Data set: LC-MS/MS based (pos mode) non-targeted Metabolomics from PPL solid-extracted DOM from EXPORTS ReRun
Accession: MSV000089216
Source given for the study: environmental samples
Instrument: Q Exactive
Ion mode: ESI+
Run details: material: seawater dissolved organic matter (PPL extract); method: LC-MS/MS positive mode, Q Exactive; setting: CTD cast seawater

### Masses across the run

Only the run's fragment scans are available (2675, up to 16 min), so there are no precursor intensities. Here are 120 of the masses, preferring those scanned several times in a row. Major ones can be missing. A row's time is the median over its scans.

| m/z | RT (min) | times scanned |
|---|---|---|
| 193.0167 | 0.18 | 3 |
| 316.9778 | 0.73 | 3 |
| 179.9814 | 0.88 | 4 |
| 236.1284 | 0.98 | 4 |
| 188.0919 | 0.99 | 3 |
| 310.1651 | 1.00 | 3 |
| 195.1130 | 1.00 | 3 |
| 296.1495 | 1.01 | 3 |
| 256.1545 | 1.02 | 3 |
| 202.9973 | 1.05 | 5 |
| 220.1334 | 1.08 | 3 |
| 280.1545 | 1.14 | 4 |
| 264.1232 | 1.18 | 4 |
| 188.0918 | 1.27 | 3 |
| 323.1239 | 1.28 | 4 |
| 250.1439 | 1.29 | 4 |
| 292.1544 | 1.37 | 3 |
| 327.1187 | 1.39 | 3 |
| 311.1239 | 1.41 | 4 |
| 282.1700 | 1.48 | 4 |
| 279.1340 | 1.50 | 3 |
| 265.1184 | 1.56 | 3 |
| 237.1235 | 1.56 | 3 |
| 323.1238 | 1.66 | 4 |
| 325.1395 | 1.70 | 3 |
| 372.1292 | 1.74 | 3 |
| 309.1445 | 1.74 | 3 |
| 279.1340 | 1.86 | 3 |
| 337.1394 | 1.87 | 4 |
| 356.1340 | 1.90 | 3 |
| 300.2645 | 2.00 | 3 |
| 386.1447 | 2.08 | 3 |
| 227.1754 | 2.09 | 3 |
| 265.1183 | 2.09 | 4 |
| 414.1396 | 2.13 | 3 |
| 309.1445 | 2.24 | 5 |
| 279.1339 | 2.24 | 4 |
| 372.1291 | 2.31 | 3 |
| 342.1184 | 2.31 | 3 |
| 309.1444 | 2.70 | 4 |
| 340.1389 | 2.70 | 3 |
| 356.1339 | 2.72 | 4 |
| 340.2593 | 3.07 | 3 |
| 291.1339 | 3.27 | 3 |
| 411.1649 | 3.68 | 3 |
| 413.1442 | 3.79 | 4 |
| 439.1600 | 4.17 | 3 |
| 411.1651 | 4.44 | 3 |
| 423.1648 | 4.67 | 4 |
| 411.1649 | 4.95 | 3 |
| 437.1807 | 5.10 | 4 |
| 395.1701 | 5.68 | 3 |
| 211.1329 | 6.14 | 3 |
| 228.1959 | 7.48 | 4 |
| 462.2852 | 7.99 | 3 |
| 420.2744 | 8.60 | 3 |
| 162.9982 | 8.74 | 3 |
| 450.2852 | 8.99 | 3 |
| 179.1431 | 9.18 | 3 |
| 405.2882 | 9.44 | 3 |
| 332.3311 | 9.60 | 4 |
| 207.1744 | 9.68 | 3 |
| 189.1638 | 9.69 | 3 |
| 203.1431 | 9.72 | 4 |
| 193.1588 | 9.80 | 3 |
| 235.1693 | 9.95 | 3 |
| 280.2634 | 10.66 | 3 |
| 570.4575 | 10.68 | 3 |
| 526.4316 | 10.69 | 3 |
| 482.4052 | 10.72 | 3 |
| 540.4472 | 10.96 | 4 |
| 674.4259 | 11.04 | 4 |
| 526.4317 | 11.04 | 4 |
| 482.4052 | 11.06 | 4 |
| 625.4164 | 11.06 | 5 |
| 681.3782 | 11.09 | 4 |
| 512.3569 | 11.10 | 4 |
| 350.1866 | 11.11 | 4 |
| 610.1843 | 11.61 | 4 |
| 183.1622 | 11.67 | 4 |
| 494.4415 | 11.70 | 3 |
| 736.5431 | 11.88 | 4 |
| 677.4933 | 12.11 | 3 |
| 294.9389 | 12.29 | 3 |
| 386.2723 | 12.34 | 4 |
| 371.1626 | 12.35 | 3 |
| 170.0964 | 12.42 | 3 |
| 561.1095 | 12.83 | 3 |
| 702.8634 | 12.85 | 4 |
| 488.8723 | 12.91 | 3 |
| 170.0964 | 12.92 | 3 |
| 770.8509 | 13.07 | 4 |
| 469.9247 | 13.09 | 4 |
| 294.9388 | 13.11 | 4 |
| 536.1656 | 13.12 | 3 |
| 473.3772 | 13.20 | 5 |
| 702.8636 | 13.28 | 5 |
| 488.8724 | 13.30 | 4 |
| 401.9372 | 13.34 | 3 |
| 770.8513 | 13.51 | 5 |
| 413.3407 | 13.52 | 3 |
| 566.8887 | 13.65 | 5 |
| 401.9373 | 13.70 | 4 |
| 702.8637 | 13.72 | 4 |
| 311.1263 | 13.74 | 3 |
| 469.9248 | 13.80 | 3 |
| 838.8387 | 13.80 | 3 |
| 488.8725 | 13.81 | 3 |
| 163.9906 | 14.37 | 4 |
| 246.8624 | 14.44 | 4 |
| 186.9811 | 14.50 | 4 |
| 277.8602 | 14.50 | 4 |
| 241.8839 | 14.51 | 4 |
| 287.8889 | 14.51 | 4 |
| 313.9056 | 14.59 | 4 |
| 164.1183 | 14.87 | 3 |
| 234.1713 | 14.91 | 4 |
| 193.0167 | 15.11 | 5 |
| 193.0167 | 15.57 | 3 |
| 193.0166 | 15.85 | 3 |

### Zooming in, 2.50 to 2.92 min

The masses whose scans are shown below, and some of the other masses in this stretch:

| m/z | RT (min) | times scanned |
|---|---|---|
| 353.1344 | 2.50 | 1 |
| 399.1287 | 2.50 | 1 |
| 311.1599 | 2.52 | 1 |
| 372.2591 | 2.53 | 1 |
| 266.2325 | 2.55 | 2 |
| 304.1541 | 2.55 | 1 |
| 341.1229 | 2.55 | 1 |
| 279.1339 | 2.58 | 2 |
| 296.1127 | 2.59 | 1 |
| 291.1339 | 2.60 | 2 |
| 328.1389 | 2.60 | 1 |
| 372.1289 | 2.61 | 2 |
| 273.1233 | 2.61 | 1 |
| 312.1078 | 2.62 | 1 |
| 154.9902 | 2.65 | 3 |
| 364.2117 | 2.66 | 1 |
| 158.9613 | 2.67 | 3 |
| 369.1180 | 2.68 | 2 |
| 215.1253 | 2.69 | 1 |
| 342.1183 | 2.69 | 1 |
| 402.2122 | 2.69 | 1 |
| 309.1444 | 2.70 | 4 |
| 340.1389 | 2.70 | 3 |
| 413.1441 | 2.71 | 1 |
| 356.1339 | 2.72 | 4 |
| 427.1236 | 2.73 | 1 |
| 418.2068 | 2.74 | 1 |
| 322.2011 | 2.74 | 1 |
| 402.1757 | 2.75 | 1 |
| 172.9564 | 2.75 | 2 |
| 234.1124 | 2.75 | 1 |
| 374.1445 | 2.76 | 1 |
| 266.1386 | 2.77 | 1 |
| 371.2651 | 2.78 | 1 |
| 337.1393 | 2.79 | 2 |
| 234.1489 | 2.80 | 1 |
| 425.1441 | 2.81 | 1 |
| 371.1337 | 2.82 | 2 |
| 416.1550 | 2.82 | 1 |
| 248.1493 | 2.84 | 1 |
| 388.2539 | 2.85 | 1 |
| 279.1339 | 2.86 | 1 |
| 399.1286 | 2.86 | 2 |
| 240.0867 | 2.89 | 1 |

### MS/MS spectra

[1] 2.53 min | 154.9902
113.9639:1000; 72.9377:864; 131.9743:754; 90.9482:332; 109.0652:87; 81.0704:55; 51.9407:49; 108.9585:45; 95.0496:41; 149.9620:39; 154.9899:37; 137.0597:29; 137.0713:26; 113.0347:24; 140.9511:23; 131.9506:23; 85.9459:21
Reads as inorganic or metal-containing ion.

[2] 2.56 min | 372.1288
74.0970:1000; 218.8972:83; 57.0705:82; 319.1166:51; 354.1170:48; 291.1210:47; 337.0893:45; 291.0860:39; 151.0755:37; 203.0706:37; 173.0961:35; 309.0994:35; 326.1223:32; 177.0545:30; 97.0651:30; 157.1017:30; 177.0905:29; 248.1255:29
Composition C16H22NO9+; not identified further. A better scan would help confirm this.

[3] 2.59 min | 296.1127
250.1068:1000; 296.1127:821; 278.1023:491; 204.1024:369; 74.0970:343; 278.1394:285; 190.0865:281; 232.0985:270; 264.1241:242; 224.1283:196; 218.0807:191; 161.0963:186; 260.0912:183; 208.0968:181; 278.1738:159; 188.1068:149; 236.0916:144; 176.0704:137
Losses from the precursor: H2O to 278.1023, 2 H2O to 260.0912, CH2O2 to 250.1068, C2H4O2 to 236.0916. Fragments: 278.1023 C14H16NO5+, 224.1283 C12H18NO3+, 218.0807 C12H12NO3+, 204.1024 C12H14NO2+, 190.0865 C11H12NO2+, 74.0970 C4H12N+. Composition C14H18NO6+; not identified further.

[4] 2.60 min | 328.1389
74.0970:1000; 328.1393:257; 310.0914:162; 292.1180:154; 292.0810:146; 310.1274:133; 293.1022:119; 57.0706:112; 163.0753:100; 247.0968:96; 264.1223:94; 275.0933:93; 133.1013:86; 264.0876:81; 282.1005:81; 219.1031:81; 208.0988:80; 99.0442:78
Losses from the precursor: H2O + NH3 to 293.1022, 2 H2O to 292.1180. Ion C15H22NO7+, likely [M+H]+ of C15H21NO7; structure open. A better scan would help confirm this.
Candidates for C15H21NO7 [M+H]+, with the chance of each: Sesbanimide A, C=C1COC(O)(C2OCOC(C3CC(=O)NC(=O)C3)C2O)C1C 26%; Sesbanimide D, C=C(CO)C(C)C(=O)C1OCOC(C2CC(=O)NC(=O)C2)C1O 11%; C=C1CC(C)C(O)(C2OCOC(C3CC(=O)N=C(O)C3)C2O)O1 7%; CC(=CC1OC(=O)C(C)C1O)C1CNC(C(=O)O)C1CC(=O)O 4%; something else 52%

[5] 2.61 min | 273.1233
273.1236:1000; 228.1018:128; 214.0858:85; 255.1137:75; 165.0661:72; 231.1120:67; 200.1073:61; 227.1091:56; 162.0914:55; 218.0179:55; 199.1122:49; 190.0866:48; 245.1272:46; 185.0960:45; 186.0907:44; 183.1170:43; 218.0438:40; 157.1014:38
Losses from the precursor: H2O to 255.1137, CH3NO to 228.1018. Assigned product ions: 255.1137 C15H15N2O2+, 228.1018 C14H14NO2+, 214.0858 C13H12NO2+, 165.0661 C8H9N2O2+. Ion formula probably C15H17N2O3+.

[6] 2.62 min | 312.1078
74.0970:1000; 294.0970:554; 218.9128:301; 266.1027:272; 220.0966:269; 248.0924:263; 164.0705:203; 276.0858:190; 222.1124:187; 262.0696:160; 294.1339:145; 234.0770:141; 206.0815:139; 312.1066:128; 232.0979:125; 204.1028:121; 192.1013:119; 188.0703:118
Losses from the precursor: H2O to 294.0970, CH2O2 to 266.1027, CH2O2 + H2O to 248.0924. Ion C14H18NO7+, likely [M+H]+ of C14H17NO7; structure open.
Candidates for C14H17NO7 [M+H]+, with the chance of each: O=C(O)CCC(NC(Cc1ccc(O)cc1)C(=O)O)C(=O)O 27%; Dhurrin, N#CC(OC1OC(CO)C(O)C(O)C1O)c1ccc(O)cc1 6%; something else 67%

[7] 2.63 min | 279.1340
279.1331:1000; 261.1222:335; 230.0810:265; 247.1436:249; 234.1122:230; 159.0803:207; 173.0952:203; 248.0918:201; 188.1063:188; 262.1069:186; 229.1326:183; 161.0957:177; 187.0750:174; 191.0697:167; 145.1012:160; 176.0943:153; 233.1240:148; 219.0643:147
Losses from the precursor: NH3 to 262.1069, CH5N to 248.0918, CH3NO to 234.1122. Ion formula probably C14H19N2O4+. A better scan would help confirm this.

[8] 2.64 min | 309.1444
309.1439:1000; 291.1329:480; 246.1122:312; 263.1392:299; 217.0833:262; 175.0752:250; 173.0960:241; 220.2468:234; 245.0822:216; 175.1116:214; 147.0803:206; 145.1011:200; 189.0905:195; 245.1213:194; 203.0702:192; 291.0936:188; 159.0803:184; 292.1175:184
Losses from the precursor: NH3 to 292.1175, CH2O2 to 263.1392. Composition C15H21N2O5+; not identified further. A better scan would help confirm this.

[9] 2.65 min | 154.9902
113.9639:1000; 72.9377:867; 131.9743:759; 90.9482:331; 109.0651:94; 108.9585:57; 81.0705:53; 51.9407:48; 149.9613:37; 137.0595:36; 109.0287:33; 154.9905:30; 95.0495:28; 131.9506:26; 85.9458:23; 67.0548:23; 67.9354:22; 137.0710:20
Reads as inorganic or metal-containing ion.

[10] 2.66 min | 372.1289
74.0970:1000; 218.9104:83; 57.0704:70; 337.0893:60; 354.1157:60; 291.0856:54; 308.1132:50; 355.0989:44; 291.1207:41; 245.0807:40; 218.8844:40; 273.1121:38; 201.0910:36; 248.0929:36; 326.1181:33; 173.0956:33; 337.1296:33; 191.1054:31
Composition C16H22NO9+; not identified further. A better scan would help confirm this.

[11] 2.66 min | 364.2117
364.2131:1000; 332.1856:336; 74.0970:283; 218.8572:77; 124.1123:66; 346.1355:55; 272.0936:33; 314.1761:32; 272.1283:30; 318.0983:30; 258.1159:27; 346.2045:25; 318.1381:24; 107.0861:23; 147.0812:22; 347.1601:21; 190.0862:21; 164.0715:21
Losses from the precursor: CH4O to 332.1856. Ion formula probably C20H30NO5+.

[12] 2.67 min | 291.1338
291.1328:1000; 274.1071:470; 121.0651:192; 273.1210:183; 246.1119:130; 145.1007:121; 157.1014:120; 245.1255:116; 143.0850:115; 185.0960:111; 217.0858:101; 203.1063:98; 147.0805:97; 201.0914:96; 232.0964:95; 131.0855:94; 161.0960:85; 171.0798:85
Losses from the precursor: NH3 to 274.1071, CH3NO to 246.1119. Small ions: 161.0960 C11H13O+, 157.1014 C12H13+, 147.0805 C10H11O+, 131.0855 C10H11+, 121.0651 C8H9O+. Formula: undetermined. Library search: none.

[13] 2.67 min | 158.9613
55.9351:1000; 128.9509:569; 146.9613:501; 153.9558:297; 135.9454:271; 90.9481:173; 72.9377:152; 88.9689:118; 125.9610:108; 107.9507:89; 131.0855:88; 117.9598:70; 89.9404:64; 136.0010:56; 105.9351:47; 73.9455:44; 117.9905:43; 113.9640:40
Reads as salt cluster ion.

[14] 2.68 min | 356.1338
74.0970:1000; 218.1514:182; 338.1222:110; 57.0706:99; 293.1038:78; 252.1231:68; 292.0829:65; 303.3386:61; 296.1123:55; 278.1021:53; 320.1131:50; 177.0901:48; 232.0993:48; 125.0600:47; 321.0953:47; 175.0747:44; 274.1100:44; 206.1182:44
Composition C16H22NO8+; not identified further.

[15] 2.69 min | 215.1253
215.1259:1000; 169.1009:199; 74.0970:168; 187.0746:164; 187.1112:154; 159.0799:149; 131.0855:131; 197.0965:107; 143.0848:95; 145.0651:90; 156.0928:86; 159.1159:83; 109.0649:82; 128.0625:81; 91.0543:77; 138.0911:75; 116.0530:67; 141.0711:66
Small ions: 74.0970 C4H12N+. Formula: undetermined. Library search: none.

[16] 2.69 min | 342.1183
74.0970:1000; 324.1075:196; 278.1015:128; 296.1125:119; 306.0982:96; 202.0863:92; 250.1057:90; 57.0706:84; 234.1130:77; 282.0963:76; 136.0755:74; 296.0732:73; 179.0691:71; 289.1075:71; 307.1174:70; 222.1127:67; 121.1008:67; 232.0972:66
Losses from the precursor: H2O to 324.1075, CH2O2 to 296.1125. Fragment formulas: 324.1075 C15H18NO7+, 306.0982 C15H16NO6+, 202.0863 C12H12NO2+, 74.0970 C4H12N+. Ion formula probably C15H20NO8+.

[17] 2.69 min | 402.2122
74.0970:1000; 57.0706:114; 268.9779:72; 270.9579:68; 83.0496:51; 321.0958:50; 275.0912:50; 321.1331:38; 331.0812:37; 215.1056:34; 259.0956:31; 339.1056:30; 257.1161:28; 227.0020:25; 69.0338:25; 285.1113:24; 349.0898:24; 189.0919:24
Small ions: 83.0496 C5H7O+, 74.0970 C4H12N+. Formula candidates: C19H32NO8+ 0.24. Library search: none.

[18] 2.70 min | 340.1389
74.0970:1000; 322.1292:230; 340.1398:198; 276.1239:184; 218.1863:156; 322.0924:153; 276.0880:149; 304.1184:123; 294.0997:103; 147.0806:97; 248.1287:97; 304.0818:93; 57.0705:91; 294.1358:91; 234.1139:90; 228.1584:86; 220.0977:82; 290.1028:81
Losses from the precursor: H2O to 322.1292, 2 H2O to 304.1184, CH2O2 + H2O to 276.1239. Assigned ions: 322.1292 C16H20NO6+, 276.1239 C15H18NO4+, 74.0970 C4H12N+. Ion C16H22NO7+, likely [M+H]+ of C16H21NO7; structure open.

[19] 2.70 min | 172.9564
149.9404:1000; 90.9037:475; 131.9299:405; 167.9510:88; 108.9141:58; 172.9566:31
Reads as inorganic or metal-containing ion.

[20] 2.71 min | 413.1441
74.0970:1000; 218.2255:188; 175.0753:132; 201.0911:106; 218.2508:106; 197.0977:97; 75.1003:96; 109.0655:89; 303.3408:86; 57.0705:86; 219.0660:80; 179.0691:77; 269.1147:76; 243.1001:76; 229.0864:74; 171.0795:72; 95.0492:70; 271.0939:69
Ion formula probably C19H25O10+. A better scan would help confirm this. Much of the strong signal is not assigned to this ion.

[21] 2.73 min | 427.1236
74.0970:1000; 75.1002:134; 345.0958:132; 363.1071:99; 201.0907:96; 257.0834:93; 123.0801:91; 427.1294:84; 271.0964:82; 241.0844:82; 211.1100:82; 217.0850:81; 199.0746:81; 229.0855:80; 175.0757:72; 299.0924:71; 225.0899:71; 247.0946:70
Small ions: 74.0970 C4H12N+. Formula: undetermined. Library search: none.

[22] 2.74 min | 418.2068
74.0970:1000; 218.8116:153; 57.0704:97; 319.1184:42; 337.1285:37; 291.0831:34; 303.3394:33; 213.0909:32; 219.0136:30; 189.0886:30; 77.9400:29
Ion formula probably C19H32NO9+. This ion alone may not settle the call.

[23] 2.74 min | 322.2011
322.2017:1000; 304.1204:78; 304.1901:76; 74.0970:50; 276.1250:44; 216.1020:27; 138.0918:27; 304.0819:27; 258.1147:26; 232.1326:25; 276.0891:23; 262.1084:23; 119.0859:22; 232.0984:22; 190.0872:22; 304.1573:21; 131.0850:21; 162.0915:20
Losses from the precursor: H2O to 304.1901. Fragment formulas: 138.0918 C8H12NO+, 74.0970 C4H12N+. Ion formula probably C18H28NO4+.

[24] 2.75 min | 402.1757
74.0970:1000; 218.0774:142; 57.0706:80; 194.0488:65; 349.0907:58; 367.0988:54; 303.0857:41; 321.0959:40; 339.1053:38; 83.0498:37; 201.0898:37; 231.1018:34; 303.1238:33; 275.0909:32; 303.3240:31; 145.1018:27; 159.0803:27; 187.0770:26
Ion formula probably C18H28NO9+. This spectrum alone may not be enough to confirm it.

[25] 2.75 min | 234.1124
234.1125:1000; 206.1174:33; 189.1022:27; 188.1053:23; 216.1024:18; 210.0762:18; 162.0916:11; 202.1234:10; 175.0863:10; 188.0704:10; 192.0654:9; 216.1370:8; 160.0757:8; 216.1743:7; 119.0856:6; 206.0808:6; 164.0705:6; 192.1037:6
Losses from the precursor: H2O to 216.1024, CO to 206.1174, C3H6 to 192.0654, C2H6O to 188.0704. Composition C13H16NO3+; not identified further.

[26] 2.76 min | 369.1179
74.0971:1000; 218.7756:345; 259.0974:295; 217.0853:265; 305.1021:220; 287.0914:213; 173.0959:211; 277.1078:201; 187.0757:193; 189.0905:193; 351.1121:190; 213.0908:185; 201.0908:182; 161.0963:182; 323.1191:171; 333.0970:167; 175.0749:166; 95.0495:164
Losses from the precursor: 2 H2O to 333.0970, CH2O2 + H2O to 305.1021. Peaks explained: 305.1021 C16H17O6+, 287.0914 C16H15O5+, 259.0974 C15H15O4+. Ion C17H21O9+, likely [M+H]+ of C17H20O9; structure open.

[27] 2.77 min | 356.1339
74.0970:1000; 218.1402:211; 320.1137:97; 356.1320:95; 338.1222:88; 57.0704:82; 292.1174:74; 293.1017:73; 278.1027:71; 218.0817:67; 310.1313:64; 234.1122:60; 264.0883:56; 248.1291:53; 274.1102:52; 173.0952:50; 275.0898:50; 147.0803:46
Composition C16H22NO8+; not identified further.

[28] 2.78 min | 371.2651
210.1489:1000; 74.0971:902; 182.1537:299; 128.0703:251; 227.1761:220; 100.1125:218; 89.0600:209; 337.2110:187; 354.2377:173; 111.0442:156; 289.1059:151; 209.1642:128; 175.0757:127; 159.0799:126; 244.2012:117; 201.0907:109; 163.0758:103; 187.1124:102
[M+H]+ of C18H34N4O4; a weak lead is N'-[6-[(6-amino-6-oxohexanoyl)amino]hexyl]hexanediamide, NC(=O)CCCCC(=O)NCCCCCCNC(=O)CCCCC(N)=O or something close to it.
Candidates, with the chance of each: N'-[6-[(6-amino-6-oxohexanoyl)amino]hexyl]hexanediamide, NC(=O)CCCCC(=O)NCCCCCCNC(=O)CCCCC(N)=O as [M+H]+ 41%; O=C1CCCCC(=O)NC(=O)CCCCC(=O)NCCCCCCN1 as [M+NH4]+ (in silico) 3%; something else 56%

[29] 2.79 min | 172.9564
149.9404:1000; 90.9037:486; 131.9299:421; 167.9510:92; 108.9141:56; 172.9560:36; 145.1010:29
Reads as inorganic or metal-containing ion.

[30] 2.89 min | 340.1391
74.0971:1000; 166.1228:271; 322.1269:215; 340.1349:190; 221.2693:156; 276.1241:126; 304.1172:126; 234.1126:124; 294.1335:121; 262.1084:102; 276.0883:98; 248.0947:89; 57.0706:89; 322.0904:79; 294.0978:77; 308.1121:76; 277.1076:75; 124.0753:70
Losses from the precursor: CH2O2 to 294.1335, CH2O2 + H2O to 276.1241. Fragments: 166.1228 C10H16NO+, 74.0971 C4H12N+. Ion C16H22NO7+, likely [M+H]+ of C16H21NO7; structure open.

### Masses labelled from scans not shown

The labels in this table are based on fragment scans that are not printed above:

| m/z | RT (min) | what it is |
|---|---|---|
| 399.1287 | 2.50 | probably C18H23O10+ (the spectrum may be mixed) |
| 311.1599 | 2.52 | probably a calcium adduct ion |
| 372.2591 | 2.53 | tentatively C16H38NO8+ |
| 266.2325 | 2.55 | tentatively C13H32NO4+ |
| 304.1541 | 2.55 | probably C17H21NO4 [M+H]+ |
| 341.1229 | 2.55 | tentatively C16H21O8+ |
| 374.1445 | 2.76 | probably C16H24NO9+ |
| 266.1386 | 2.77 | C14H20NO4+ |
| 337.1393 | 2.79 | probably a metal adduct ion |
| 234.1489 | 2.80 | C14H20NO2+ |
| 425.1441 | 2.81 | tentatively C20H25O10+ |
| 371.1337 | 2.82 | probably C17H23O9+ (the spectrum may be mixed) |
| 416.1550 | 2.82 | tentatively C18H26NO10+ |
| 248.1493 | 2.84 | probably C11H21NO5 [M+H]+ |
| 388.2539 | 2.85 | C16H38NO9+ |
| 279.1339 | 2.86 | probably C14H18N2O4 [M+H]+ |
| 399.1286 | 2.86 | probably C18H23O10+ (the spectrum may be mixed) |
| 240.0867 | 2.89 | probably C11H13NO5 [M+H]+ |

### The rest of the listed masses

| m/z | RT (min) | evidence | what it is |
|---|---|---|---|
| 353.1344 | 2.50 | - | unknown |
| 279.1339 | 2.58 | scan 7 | tentatively C14H19N2O4+ |
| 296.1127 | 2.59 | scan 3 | C14H18NO6+ |
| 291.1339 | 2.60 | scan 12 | unknown |
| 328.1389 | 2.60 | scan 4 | probably C15H21NO7 [M+H]+ |
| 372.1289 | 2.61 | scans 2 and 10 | probably C16H22NO9+ |
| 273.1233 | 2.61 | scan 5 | tentatively C15H17N2O3+ |
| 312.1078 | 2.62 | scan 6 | probably C14H17NO7 [M+H]+ |
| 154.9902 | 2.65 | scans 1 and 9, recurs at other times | probably an inorganic or metal-containing ion (perhaps background, or a peak's tail) |
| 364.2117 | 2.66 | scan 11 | tentatively C20H30NO5+ |
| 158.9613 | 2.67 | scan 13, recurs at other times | probably a salt cluster ion (perhaps background, or a peak's tail) |
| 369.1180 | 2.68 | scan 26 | probably C17H20O9 [M+H]+ |
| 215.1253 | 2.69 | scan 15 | unknown |
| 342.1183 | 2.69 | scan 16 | tentatively C15H20NO8+ |
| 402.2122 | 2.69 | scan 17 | unknown |
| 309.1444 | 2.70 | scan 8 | probably C15H21N2O5+ |
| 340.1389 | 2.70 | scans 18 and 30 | probably C16H21NO7 [M+H]+ |
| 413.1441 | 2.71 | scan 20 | tentatively C19H25O10+ (the spectrum may be mixed) |
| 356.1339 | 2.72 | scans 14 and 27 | C16H22NO8+ |
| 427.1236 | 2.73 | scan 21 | unknown |
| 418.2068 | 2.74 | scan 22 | tentatively C19H32NO9+ |
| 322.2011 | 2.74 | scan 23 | tentatively C18H28NO4+ |
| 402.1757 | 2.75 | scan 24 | tentatively C18H28NO9+ |
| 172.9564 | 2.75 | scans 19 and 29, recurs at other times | probably an inorganic or metal-containing ion (perhaps background, or a peak's tail) |
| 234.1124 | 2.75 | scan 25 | probably C13H16NO3+ |
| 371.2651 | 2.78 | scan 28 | tentatively N'-[6-[(6-amino-6-oxohexanoyl)amino]hexyl]hexanediamide or an isomer, C18H34N4O4 [M+H]+, usually a lab contaminant |